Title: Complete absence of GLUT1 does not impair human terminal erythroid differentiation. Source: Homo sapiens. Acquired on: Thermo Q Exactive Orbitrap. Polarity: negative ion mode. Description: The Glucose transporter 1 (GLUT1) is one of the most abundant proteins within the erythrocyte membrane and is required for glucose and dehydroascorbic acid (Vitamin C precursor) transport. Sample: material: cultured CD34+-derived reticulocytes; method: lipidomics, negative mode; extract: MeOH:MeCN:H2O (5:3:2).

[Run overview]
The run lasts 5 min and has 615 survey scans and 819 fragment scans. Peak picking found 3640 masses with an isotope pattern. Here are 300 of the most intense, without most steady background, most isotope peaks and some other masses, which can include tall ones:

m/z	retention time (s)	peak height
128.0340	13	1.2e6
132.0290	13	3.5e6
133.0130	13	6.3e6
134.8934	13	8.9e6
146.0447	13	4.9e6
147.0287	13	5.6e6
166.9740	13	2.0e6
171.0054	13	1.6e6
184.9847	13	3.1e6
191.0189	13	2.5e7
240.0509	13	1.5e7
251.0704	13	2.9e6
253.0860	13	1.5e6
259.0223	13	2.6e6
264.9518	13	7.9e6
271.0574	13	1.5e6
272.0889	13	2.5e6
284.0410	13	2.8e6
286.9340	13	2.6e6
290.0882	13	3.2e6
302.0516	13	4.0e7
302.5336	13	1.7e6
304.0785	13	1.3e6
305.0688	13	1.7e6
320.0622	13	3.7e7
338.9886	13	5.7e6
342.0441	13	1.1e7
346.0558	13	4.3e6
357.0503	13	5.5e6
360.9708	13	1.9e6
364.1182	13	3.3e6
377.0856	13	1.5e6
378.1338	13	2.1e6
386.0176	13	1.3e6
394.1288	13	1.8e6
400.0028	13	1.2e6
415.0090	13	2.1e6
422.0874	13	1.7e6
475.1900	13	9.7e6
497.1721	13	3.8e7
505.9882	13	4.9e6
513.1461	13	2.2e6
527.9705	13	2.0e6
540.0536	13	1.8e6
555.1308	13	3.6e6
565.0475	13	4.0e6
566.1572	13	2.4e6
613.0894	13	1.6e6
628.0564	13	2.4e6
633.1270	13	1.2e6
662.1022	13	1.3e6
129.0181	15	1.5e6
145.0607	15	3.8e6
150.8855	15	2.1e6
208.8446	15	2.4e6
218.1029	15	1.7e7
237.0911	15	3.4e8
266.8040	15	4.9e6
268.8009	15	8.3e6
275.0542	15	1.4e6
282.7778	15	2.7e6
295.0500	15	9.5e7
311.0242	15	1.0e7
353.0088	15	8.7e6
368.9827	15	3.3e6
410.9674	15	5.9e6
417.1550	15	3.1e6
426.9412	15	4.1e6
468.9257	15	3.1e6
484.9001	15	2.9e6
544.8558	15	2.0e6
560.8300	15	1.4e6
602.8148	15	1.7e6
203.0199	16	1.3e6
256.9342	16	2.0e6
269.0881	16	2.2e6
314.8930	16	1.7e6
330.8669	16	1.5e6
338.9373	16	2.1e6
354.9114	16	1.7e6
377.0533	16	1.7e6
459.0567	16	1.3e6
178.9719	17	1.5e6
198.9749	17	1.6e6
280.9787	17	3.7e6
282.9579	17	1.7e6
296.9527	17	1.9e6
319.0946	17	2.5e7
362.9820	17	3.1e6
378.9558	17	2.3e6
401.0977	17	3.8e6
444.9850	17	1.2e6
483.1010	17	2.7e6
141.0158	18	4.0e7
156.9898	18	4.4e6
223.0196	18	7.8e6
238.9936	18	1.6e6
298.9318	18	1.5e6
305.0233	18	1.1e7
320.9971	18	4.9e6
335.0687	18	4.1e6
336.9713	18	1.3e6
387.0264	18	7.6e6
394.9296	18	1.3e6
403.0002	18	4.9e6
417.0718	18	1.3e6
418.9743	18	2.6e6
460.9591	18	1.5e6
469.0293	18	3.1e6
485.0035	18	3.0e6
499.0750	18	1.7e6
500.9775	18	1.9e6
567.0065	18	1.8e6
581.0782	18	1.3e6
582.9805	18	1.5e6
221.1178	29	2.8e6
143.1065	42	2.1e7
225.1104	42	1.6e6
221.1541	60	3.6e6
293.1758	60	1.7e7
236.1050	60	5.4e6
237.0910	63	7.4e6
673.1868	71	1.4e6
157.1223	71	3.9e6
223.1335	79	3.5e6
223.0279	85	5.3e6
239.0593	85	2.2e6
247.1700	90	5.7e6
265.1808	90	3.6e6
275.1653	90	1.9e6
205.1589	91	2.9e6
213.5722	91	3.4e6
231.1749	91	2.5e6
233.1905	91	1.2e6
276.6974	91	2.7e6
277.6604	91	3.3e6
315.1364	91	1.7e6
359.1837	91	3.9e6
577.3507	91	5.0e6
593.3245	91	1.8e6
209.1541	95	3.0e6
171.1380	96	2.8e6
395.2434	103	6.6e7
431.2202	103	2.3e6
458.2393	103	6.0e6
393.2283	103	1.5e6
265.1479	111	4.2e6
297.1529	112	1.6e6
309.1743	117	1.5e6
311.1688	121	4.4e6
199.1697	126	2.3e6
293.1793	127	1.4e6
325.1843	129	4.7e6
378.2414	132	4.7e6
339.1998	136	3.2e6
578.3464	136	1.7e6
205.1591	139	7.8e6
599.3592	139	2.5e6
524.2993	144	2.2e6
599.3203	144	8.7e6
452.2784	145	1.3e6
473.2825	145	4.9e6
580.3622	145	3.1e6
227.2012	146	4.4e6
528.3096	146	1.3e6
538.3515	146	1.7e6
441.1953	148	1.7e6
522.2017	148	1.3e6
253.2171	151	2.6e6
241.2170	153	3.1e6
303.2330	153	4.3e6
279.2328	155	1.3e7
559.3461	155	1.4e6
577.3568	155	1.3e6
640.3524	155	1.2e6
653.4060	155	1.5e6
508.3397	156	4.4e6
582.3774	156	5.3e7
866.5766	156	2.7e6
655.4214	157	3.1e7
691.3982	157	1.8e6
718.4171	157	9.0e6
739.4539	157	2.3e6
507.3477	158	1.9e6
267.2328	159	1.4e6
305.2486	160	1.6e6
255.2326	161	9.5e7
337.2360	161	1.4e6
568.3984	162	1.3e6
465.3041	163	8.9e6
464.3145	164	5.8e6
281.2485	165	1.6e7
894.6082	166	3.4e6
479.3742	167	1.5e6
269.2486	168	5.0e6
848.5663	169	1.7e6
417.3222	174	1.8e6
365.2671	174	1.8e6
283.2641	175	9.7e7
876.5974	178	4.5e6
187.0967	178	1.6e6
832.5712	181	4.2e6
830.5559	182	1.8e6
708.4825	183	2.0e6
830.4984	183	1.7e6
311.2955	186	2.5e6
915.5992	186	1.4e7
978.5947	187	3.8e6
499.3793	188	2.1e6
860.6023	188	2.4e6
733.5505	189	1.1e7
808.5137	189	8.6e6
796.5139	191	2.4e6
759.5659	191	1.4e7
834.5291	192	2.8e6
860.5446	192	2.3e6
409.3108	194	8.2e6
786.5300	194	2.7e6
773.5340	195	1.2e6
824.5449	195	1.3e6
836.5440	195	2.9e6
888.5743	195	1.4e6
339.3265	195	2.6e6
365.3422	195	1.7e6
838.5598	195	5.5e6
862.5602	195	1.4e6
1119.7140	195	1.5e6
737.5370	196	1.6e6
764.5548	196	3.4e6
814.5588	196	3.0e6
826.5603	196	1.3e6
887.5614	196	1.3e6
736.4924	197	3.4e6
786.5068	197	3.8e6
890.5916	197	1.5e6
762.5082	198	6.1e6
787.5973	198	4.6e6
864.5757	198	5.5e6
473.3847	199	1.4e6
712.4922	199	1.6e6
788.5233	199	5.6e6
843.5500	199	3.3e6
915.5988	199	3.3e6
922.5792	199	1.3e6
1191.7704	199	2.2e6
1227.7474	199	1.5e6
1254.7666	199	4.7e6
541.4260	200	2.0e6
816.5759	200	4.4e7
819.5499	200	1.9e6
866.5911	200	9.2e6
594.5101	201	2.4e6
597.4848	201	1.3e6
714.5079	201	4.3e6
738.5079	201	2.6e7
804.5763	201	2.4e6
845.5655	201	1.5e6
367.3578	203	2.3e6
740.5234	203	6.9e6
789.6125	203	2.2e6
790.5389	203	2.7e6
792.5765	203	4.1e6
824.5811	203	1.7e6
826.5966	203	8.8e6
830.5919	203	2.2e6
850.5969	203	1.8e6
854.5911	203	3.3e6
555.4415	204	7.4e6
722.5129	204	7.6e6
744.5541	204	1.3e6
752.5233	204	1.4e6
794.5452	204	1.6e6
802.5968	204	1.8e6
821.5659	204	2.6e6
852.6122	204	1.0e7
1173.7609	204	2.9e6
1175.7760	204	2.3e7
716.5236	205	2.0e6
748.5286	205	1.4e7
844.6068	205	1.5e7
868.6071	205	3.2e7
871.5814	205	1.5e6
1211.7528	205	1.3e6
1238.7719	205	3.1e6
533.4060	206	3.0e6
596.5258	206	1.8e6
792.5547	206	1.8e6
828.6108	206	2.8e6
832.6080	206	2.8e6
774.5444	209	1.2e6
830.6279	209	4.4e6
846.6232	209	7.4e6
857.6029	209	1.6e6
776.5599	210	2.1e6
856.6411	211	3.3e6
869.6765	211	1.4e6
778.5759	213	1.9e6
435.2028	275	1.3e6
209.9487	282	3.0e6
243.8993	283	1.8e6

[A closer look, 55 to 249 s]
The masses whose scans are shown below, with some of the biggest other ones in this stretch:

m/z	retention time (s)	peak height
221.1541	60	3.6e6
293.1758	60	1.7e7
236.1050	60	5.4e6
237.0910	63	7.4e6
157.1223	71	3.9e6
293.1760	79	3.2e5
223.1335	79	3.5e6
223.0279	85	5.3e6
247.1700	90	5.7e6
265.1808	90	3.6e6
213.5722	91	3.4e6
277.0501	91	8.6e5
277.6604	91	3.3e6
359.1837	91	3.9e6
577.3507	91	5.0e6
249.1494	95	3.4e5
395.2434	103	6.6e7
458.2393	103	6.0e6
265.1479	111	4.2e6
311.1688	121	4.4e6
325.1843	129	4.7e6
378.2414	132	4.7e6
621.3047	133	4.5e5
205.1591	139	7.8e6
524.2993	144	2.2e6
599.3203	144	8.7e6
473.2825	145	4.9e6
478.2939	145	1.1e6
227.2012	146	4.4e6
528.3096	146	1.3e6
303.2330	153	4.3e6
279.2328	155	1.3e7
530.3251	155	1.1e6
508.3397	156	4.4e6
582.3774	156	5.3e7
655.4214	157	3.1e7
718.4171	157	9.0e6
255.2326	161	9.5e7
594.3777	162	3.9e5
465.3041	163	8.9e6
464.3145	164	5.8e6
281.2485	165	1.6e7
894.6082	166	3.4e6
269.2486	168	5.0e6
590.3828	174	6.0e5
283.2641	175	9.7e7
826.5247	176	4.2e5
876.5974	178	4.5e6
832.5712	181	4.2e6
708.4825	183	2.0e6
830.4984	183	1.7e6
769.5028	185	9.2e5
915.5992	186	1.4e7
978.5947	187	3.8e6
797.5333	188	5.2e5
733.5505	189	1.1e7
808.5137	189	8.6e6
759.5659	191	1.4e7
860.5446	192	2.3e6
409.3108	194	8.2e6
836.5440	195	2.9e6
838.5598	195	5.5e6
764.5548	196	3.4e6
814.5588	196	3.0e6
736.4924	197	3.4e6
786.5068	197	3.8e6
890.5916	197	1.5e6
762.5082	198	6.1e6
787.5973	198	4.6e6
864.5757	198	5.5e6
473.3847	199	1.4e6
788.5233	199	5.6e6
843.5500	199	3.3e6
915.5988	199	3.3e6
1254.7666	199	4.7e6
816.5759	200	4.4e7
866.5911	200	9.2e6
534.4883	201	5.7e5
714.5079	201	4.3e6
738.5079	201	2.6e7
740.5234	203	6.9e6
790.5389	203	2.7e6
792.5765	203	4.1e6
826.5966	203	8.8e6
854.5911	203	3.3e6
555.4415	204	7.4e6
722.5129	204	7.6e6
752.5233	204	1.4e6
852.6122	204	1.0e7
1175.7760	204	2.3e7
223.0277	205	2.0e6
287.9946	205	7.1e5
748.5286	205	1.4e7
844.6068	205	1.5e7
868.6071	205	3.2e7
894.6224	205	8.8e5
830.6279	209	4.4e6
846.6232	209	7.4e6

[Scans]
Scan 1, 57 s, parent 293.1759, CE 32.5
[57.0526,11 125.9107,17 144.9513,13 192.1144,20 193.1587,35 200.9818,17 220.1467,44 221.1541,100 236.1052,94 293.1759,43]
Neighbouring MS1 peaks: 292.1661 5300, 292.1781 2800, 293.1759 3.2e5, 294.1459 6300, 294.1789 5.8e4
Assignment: Level 4: C17H25O4-.
Annotated peaks: 192.1144 C12H16O2-•; 193.1587 C13H21O-; 220.1467 C14H20O2-•; 221.1541 C14H21O2-; 236.1052 C13H16O4-•; 293.1759 precursor

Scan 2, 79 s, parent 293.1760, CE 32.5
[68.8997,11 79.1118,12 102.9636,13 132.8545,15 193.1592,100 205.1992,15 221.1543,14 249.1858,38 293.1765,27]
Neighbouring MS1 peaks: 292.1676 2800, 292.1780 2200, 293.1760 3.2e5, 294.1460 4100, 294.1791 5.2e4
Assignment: Composition C17H25O4-; not identified further. Confidence 0.99.
Annotated peaks: 193.1592 C13H21O-; 221.1543 C14H21O2-; 249.1858 C16H25O2-; 293.1765 precursor

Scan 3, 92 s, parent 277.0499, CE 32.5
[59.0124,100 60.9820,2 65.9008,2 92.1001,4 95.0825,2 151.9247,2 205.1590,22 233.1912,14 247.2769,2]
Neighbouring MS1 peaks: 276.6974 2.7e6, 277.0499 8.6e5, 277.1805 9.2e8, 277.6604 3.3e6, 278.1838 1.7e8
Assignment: Candidate ion formulas, none certain: C12H10ClN4O2- 0.12. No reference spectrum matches. The spectrum may be mixed.

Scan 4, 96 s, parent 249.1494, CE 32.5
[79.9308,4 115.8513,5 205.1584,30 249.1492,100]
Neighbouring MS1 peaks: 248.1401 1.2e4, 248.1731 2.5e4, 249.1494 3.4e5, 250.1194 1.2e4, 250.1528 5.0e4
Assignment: Composition C15H21O3-; not identified further. Confidence 0.98.
Chance of each structure for C15H22O3 [M-H]-: 3,5-Di-Tert-Butyl-4-Hydroxybenzoic Acid, CC(C)(C)c1cc(C(=O)O)cc(C(C)(C)C)c1O, p=0.11; something else, p=0.89
Annotated peaks: 205.1584 C14H21O-; 249.1492 precursor

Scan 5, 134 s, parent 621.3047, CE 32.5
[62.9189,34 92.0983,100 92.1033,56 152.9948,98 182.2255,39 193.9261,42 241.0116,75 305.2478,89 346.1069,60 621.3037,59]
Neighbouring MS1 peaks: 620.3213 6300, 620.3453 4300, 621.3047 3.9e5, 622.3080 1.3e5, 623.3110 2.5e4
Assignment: LPI 20:3, C29H51O12P, [M-H]-; lysophosphatidylinositol by its class-specific fragments. Double-bond position and branching are not determined.
Annotated peaks: 152.9948 C3H6O5P-; 241.0116 C6H10O8P-; 305.2478 C20H33O2-; 621.3037 precursor

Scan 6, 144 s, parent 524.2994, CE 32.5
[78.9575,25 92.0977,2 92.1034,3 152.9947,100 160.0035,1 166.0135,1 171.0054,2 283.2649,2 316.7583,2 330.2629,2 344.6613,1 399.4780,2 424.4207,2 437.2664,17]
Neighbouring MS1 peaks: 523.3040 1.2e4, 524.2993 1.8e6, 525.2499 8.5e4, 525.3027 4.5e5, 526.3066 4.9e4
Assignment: Lipid LPS 18:0 (C24H48NO9P, [M-H]-), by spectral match.
Annotated peaks: 152.9947 C3H6O5P-; 171.0054 C3H8O6P-; 437.2664 C21H42O7P-

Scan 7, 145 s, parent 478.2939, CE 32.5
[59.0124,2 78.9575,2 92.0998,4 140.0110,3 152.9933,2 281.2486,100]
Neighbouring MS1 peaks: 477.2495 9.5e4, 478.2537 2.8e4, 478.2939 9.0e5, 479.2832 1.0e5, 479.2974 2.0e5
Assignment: Fragments are those of a lysophosphatidylethanolamine. Mass fits LPE 18:1, C23H46NO7P, as [M-H]-.

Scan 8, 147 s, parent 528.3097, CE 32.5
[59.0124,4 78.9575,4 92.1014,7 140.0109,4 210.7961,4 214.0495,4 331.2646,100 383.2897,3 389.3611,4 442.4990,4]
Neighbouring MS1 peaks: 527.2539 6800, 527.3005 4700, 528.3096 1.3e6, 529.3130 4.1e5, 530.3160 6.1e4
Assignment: [M-H]- of LPE 22:4, C27H48NO7P (rule-based lipid annotation). The chain is known only by its carbons and double bonds.
Annotated peaks: 140.0109 C2H7NO4P-

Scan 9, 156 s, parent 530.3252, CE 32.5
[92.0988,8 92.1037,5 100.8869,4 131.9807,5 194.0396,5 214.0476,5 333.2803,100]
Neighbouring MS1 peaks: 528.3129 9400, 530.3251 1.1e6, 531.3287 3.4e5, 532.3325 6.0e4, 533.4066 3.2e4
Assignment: Level 3: LPE 22:3 | C27H50NO7P | [M-H]-.
Annotated peaks: 214.0476 C5H13NO6P-

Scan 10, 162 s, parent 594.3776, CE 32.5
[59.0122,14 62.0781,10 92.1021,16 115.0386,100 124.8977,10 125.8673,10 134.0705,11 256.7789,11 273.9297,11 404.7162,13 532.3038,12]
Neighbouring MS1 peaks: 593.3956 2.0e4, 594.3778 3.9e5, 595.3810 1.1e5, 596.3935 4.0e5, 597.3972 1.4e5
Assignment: Best ion formula, uncertain: C29H57NO9P-. Another ion of the same compound would help confirm this. Confidence 0.67.
Annotated peaks: 115.0386 C5H7O3-; 532.3038 C26H47NO8P-

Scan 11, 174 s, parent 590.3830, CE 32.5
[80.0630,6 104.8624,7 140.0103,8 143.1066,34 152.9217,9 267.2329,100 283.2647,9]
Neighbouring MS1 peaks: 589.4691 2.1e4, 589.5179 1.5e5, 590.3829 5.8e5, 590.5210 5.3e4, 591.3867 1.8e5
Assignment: The fragments point to phosphatidylethanolamine: PE 8:0_17:1, C30H58NO8P, [M-H]-. Double-bond positions are not determined.
Annotated peaks: 140.0103 C2H7NO4P-; 143.1066 C8H15O2-

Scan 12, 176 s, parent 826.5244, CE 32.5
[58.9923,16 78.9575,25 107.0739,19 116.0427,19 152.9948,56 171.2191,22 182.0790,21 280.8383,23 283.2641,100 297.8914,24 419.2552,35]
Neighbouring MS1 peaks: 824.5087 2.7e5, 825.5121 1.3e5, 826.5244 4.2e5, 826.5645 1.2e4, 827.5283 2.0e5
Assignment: [M-H]- of PS 38:4;O, C44H78NO11P. Confidence 0.93.
Annotated peaks: 107.0739 C7H9N-•; 152.9948 C3H6O5P-; 283.2641 C18H35O2-; 419.2552 C21H40O6P-

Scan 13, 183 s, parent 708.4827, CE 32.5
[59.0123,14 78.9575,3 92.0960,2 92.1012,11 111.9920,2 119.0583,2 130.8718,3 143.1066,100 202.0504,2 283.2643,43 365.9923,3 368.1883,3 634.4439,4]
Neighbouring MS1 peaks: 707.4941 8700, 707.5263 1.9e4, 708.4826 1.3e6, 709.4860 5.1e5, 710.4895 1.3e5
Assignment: [M+CH3COO]- of PC 8:0_18:0, C34H68NO8P (rule-based lipid annotation). The spectrum gives chain length, not branching or attachment site.
Annotated peaks: 143.1066 C8H15O2-; 634.4439 C33H65NO8P-

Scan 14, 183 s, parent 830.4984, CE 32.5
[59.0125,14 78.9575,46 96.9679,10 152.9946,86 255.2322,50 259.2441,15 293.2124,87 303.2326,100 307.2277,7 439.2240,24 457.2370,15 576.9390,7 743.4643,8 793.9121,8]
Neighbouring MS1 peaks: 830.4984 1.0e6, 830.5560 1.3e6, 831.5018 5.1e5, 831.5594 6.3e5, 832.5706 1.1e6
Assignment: Likely formula C46H74NO10P ([M-H]-, ion C46H73NO10P-). Confidence 0.93. Likely class: Glycerophospholipids.
Annotated peaks: 152.9946 C3H6O5P-; 255.2322 C16H31O2-; 303.2326 C20H31O2-; 307.2277 C19H31O3-; 439.2240 C23H36O6P-; 457.2370 C26H36NO4P-•; 743.4643 C43H68O8P-

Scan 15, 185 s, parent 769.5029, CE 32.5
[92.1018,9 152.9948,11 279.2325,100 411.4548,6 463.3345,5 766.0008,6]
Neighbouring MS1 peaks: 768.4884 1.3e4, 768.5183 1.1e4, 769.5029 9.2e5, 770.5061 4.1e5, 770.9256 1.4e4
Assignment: Level 3: PG 18:2_18:2 | C42H75O10P | [M-H]-. Double-bond positions are not determined.
Annotated peaks: 152.9948 C3H6O5P-; 279.2325 C18H31O2-; 411.4548 C28H59O-

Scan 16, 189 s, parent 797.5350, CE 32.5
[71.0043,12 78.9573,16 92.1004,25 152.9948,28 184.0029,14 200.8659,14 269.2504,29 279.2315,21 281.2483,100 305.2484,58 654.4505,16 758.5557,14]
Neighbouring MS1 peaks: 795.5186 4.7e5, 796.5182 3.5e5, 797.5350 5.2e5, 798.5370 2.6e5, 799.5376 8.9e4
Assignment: The fragments point to phosphatidylglycerol (or its isomer BMP): PG 18:1_20:3, C44H79O10P, [M-H]-. Double-bond positions are not determined.
Annotated peaks: 152.9948 C3H6O5P-; 279.2315 C18H31O2-; 281.2483 C18H33O2-; 305.2484 C20H33O2-

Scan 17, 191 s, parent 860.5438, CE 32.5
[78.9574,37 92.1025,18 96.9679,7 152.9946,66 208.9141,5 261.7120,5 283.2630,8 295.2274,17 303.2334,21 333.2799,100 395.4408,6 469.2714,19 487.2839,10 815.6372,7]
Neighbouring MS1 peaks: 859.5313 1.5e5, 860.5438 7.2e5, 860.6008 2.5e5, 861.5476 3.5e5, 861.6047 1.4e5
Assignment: Likely formula C48H80NO10P ([M-H]-, ion C48H79NO10P-). Confidence 0.96. Likely class: Glycerophospholipids.
Annotated peaks: 152.9946 C3H6O5P-; 283.2630 C18H35O2-; 295.2274 C18H31O3-; 487.2839 C28H42NO4P-•

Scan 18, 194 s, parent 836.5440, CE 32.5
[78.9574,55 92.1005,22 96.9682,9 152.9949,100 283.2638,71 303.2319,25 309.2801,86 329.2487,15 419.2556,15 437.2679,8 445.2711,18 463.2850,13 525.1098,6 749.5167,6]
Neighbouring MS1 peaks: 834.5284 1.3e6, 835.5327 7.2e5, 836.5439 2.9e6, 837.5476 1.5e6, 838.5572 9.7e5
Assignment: Likely formula C46H80NO10P ([M-H]-, ion C46H79NO10P-). Confidence 0.92.
Annotated peaks: 96.9682 H2O4P-; 152.9949 C3H6O5P-; 283.2638 C18H35O2-; 303.2319 C20H31O2-; 419.2556 C21H40O6P-; 437.2679 C28H37O4-; 445.2711 C23H42O6P-; 463.2850 C26H42NO4P-•

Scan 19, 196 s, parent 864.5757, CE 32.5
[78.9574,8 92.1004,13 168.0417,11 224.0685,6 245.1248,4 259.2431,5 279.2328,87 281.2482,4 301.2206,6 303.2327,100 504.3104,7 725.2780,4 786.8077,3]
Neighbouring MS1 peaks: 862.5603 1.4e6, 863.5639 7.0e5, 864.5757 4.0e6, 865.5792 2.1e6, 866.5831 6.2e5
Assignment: Likely formula C46H80NO8P ([M+CH3COO]-, ion C48H83NO10P-). Confidence 0.97. Likely class: Glycerophospholipids.
Annotated peaks: 168.0417 C4H11NO4P-; 224.0685 C7H15NO5P-; 281.2482 C18H33O2-; 303.2327 C20H31O2-

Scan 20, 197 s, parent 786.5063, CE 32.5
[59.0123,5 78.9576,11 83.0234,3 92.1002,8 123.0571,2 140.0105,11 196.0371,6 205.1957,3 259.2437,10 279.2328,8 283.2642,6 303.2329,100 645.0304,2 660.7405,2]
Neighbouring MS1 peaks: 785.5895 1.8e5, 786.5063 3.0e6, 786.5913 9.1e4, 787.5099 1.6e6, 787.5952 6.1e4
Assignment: Level 3: PE 20:4_20:4 | C45H74NO8P | [M-H]-. Double-bond positions are not determined.
Annotated peaks: 140.0105 C2H7NO4P-; 196.0371 C5H11NO5P-; 279.2328 C18H31O2-

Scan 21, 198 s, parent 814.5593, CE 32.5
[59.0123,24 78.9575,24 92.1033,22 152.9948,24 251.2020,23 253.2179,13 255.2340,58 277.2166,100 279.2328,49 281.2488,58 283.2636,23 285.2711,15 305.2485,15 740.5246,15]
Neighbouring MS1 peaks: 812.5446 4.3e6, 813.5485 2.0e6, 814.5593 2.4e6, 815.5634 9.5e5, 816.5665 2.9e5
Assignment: Level 3: PC 34:3 | C42H78NO8P | [M+CH3COO]-.
Annotated peaks: 152.9948 C3H6O5P-; 277.2166 C18H29O2-; 279.2328 C18H31O2-; 283.2636 C18H35O2-

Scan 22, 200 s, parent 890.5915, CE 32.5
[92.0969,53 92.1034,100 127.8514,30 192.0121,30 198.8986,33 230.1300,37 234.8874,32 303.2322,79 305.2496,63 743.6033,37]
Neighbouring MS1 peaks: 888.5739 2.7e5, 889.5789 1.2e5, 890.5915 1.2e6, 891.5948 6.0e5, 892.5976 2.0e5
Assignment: Best ion formula, uncertain: C50H85NO10P-. Some main peaks are unassigned, so the spectrum may be mixed.

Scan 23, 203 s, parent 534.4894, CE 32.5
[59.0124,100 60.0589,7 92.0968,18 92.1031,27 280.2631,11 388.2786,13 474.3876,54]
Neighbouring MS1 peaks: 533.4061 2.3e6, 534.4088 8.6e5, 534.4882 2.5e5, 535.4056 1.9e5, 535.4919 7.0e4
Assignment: Best ion formula, uncertain: C34H64NO3-. Another ion of the same compound would help confirm this. Some main peaks are unassigned, so the spectrum may be mixed. The spectrum may be mixed.

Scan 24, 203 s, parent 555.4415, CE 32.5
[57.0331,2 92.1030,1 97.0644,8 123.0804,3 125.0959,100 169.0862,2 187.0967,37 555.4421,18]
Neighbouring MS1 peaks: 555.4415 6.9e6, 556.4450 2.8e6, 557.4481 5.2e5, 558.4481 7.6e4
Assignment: Likely formula C36H60O4 ([M-H]-, ion C36H59O4-). Confidence 0.93. Likely class: Steroids and steroid derivatives.
Chance of each structure for C36H60O4 [M-H]-: CC(C)CCCC(C)C1CCC2C3CC=C4CC(OC(=O)CCCCCCCC(=O)O)CCC4(C)C3CCC12C, p=0.46; CCCCCCCCC1CCC2C3CC=C4CC(OC(=O)CCCCCCCC(=O)O)CCC4(C)C3CCC12C (in silico), p=0.04; something else, p=0.50
Annotated peaks: 125.0959 C8H13O-; 187.0967 C9H15O4-; 555.4421 precursor

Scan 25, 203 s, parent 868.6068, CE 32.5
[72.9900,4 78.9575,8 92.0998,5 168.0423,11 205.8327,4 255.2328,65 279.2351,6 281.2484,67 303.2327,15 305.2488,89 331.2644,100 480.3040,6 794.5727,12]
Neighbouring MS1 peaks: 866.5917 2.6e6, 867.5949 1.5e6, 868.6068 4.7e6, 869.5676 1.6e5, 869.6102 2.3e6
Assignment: Composition C48H87NO10P-; not identified further. Confidence 1.00. Likely class: Glycerophospholipids.
Annotated peaks: 168.0423 C4H11NO4P-; 255.2328 C16H31O2-; 281.2484 C18H33O2-; 303.2327 C20H31O2-

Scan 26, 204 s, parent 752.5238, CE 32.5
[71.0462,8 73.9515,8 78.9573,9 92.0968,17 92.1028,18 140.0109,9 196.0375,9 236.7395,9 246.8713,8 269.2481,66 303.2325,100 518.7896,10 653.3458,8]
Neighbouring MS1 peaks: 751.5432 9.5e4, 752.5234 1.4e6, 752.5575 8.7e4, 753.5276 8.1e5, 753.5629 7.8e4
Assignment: phosphatidylethanolamine; PE 17:0_20:4; C42H76NO8P; [M-H]-. Double-bond positions are not determined.
Annotated peaks: 140.0109 C2H7NO4P-; 196.0375 C5H11NO5P-; 269.2481 C17H33O2-; 303.2325 C20H31O2-

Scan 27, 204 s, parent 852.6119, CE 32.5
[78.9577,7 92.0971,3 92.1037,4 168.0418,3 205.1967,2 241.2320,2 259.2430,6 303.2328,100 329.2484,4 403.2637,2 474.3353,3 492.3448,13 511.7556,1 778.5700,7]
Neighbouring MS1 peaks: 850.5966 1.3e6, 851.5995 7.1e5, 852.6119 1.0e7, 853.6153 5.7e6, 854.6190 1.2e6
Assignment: Likely formula C46H84NO7P ([M+CH3COO]-, ion C48H87NO9P-). Confidence 0.94. Likely class: Glycerophospholipids.
Annotated peaks: 259.2430 C19H31-; 303.2328 C20H31O2-; 492.3448 C25H51NO6P-; 778.5700 C45H81NO7P-

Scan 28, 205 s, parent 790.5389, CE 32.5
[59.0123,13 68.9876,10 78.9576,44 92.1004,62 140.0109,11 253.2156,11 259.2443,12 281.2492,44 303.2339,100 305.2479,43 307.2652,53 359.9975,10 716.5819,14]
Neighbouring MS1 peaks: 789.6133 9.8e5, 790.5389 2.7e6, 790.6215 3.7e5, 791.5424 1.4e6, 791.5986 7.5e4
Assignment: Level 3: PE 20:3_20:3 | C45H78NO8P | [M-H]-.
Annotated peaks: 140.0109 C2H7NO4P-; 253.2156 C16H29O2-; 305.2479 C20H33O2-

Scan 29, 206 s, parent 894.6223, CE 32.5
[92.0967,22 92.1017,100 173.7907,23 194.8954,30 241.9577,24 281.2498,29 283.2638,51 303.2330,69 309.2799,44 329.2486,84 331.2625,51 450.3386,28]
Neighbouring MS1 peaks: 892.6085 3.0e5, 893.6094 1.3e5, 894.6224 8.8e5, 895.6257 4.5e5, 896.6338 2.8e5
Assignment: Best ion formula, uncertain: C50H89NO10P-.

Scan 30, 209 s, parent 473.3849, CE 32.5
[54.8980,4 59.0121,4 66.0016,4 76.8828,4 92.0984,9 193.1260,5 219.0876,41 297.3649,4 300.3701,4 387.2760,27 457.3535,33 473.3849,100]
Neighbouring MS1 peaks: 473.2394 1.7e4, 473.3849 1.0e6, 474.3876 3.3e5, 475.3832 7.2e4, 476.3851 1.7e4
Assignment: Candidate ion formulas, none certain: C28H49N4O2- 0.16. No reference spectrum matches.

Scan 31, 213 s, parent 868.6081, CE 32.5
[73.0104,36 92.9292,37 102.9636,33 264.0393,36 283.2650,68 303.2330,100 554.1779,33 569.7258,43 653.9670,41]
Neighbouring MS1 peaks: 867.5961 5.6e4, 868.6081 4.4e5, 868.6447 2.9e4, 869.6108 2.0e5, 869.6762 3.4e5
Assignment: Best ion formula, uncertain: C48H87NO10P-.

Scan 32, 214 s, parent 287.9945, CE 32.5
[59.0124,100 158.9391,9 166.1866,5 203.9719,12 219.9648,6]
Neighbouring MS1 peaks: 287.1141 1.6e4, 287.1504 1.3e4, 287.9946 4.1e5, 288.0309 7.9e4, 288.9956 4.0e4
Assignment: Candidate ion formulas, none certain: C8H8N3O5P2- 0.23. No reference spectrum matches.

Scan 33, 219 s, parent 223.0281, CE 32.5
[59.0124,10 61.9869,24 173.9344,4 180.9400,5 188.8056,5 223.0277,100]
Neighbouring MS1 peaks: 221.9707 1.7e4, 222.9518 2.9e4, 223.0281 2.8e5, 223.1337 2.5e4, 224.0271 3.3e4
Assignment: Likely inorganic or metal-containing ion. Confidence 0.65.

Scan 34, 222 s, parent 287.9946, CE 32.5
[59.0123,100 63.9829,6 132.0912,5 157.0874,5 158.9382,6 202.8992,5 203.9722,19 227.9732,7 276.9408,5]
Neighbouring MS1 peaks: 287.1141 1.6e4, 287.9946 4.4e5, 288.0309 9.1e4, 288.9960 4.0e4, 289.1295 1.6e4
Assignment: Candidate ion formulas, none certain: C8H8N3O5P2- 0.22. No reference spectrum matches.

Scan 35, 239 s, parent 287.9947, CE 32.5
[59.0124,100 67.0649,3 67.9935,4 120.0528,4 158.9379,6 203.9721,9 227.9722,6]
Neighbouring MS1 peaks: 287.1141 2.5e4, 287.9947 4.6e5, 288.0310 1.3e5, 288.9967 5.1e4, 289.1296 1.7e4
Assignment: Candidate ion formulas, none certain: C8H8N3O5P2- 0.10. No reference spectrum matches.

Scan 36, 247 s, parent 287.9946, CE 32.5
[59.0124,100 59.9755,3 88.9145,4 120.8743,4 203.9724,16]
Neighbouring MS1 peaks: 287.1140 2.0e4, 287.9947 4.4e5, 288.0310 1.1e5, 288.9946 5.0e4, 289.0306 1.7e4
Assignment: Candidate ion formulas, none certain: C10H8Cl2N3O3- 0.10. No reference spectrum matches.

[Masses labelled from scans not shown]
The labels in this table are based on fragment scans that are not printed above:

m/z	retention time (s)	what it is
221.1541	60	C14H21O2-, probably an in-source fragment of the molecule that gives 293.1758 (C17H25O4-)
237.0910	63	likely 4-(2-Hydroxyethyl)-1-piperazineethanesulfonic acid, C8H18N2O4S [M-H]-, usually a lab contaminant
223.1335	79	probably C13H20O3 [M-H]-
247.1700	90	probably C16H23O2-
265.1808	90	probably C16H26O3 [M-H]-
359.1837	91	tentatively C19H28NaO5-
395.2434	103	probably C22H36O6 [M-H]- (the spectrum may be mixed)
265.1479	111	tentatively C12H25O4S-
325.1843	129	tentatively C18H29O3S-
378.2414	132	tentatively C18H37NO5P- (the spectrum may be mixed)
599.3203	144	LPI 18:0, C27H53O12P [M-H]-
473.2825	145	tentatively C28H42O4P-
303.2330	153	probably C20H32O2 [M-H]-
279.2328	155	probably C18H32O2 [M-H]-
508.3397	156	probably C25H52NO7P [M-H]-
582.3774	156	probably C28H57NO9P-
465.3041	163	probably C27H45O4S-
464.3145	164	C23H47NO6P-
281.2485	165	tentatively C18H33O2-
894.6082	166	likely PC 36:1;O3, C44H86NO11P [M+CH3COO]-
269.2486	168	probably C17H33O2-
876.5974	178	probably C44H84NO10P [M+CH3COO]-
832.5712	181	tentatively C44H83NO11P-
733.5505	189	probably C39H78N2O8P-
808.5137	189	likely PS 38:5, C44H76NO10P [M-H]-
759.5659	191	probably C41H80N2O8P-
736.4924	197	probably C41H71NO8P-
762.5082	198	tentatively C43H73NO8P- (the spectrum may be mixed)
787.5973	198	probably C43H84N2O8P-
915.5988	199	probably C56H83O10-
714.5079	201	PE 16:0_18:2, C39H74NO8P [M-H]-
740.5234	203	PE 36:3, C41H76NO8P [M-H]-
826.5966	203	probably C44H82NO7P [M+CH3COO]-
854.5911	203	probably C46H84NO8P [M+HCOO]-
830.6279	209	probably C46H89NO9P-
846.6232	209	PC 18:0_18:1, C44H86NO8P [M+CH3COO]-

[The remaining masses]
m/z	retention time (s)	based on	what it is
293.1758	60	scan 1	C17H25O4-
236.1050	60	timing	probably an in-source fragment of the molecule that gives 293.1758 (C17H25O4-)
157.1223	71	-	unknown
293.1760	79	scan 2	C17H25O4-
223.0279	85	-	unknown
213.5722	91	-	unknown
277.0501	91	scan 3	unknown
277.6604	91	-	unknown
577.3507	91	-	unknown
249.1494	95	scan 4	C15H21O3-
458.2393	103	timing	probably [M+NO3]- of the molecule that gives 395.2434 (C22H36O6)
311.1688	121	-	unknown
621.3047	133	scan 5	LPI 20:3, C29H51O12P [M-H]-
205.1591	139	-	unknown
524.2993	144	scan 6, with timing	putatively LPS 18:0, C24H48NO9P [M-H]-, though it may just be [M+HCOO]- of the molecule that gives 478.2939 (LPE 18:1)
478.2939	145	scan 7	LPE 18:1, C23H46NO7P [M-H]-
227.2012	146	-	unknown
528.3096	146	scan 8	LPE 22:4, C27H48NO7P [M-H]-
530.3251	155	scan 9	LPE 22:3, C27H50NO7P [M-H]-
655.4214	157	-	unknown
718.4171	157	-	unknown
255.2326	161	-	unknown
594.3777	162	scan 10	tentatively C29H57NO9P-
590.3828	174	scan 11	PE 8:0_17:1, C30H58NO8P [M-H]-
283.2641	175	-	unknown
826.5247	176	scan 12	PS 38:4;O, C44H78NO11P [M-H]-
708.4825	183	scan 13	PC 8:0_18:0, C34H68NO8P [M+CH3COO]-
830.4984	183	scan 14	probably C46H74NO10P [M-H]-
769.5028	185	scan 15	PG 18:2_18:2 or its isomer BMP, C42H75O10P [M-H]-
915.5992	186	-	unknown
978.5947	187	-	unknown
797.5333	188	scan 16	PG 18:1_20:3 or its isomer BMP, C44H79O10P [M-H]-
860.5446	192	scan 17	probably C48H80NO10P [M-H]-
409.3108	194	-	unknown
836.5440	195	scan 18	probably C46H80NO10P [M-H]-
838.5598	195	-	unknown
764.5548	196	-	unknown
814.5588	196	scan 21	PC 34:3, C42H78NO8P [M+CH3COO]-
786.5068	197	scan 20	PE 20:4_20:4, C45H74NO8P [M-H]-
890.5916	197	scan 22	tentatively C50H85NO10P- (the spectrum may be mixed)
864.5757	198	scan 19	probably C46H80NO8P [M+CH3COO]-
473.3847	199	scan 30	unknown
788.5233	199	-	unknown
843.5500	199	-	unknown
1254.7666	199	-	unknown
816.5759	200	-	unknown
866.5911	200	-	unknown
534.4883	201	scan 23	tentatively C34H64NO3- (the spectrum may be mixed)
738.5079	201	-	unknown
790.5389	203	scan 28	PE 20:3_20:3, C45H78NO8P [M-H]-
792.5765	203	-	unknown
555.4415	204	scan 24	probably C36H60O4 [M-H]-
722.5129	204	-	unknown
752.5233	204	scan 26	PE 17:0_20:4, C42H76NO8P [M-H]-
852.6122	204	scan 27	probably C46H84NO7P [M+CH3COO]-
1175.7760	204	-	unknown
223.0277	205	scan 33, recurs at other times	probably an inorganic or metal-containing ion (perhaps background, or a peak's tail)
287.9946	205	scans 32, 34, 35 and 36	unknown
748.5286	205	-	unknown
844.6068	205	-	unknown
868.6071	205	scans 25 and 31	C48H87NO10P-
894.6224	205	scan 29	tentatively C50H89NO10P-

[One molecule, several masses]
- At 103 s, 2 masses probably come from one molecule, C22H36O6: 395.2434 [M-H]- and 458.2393 [M+NO3]-.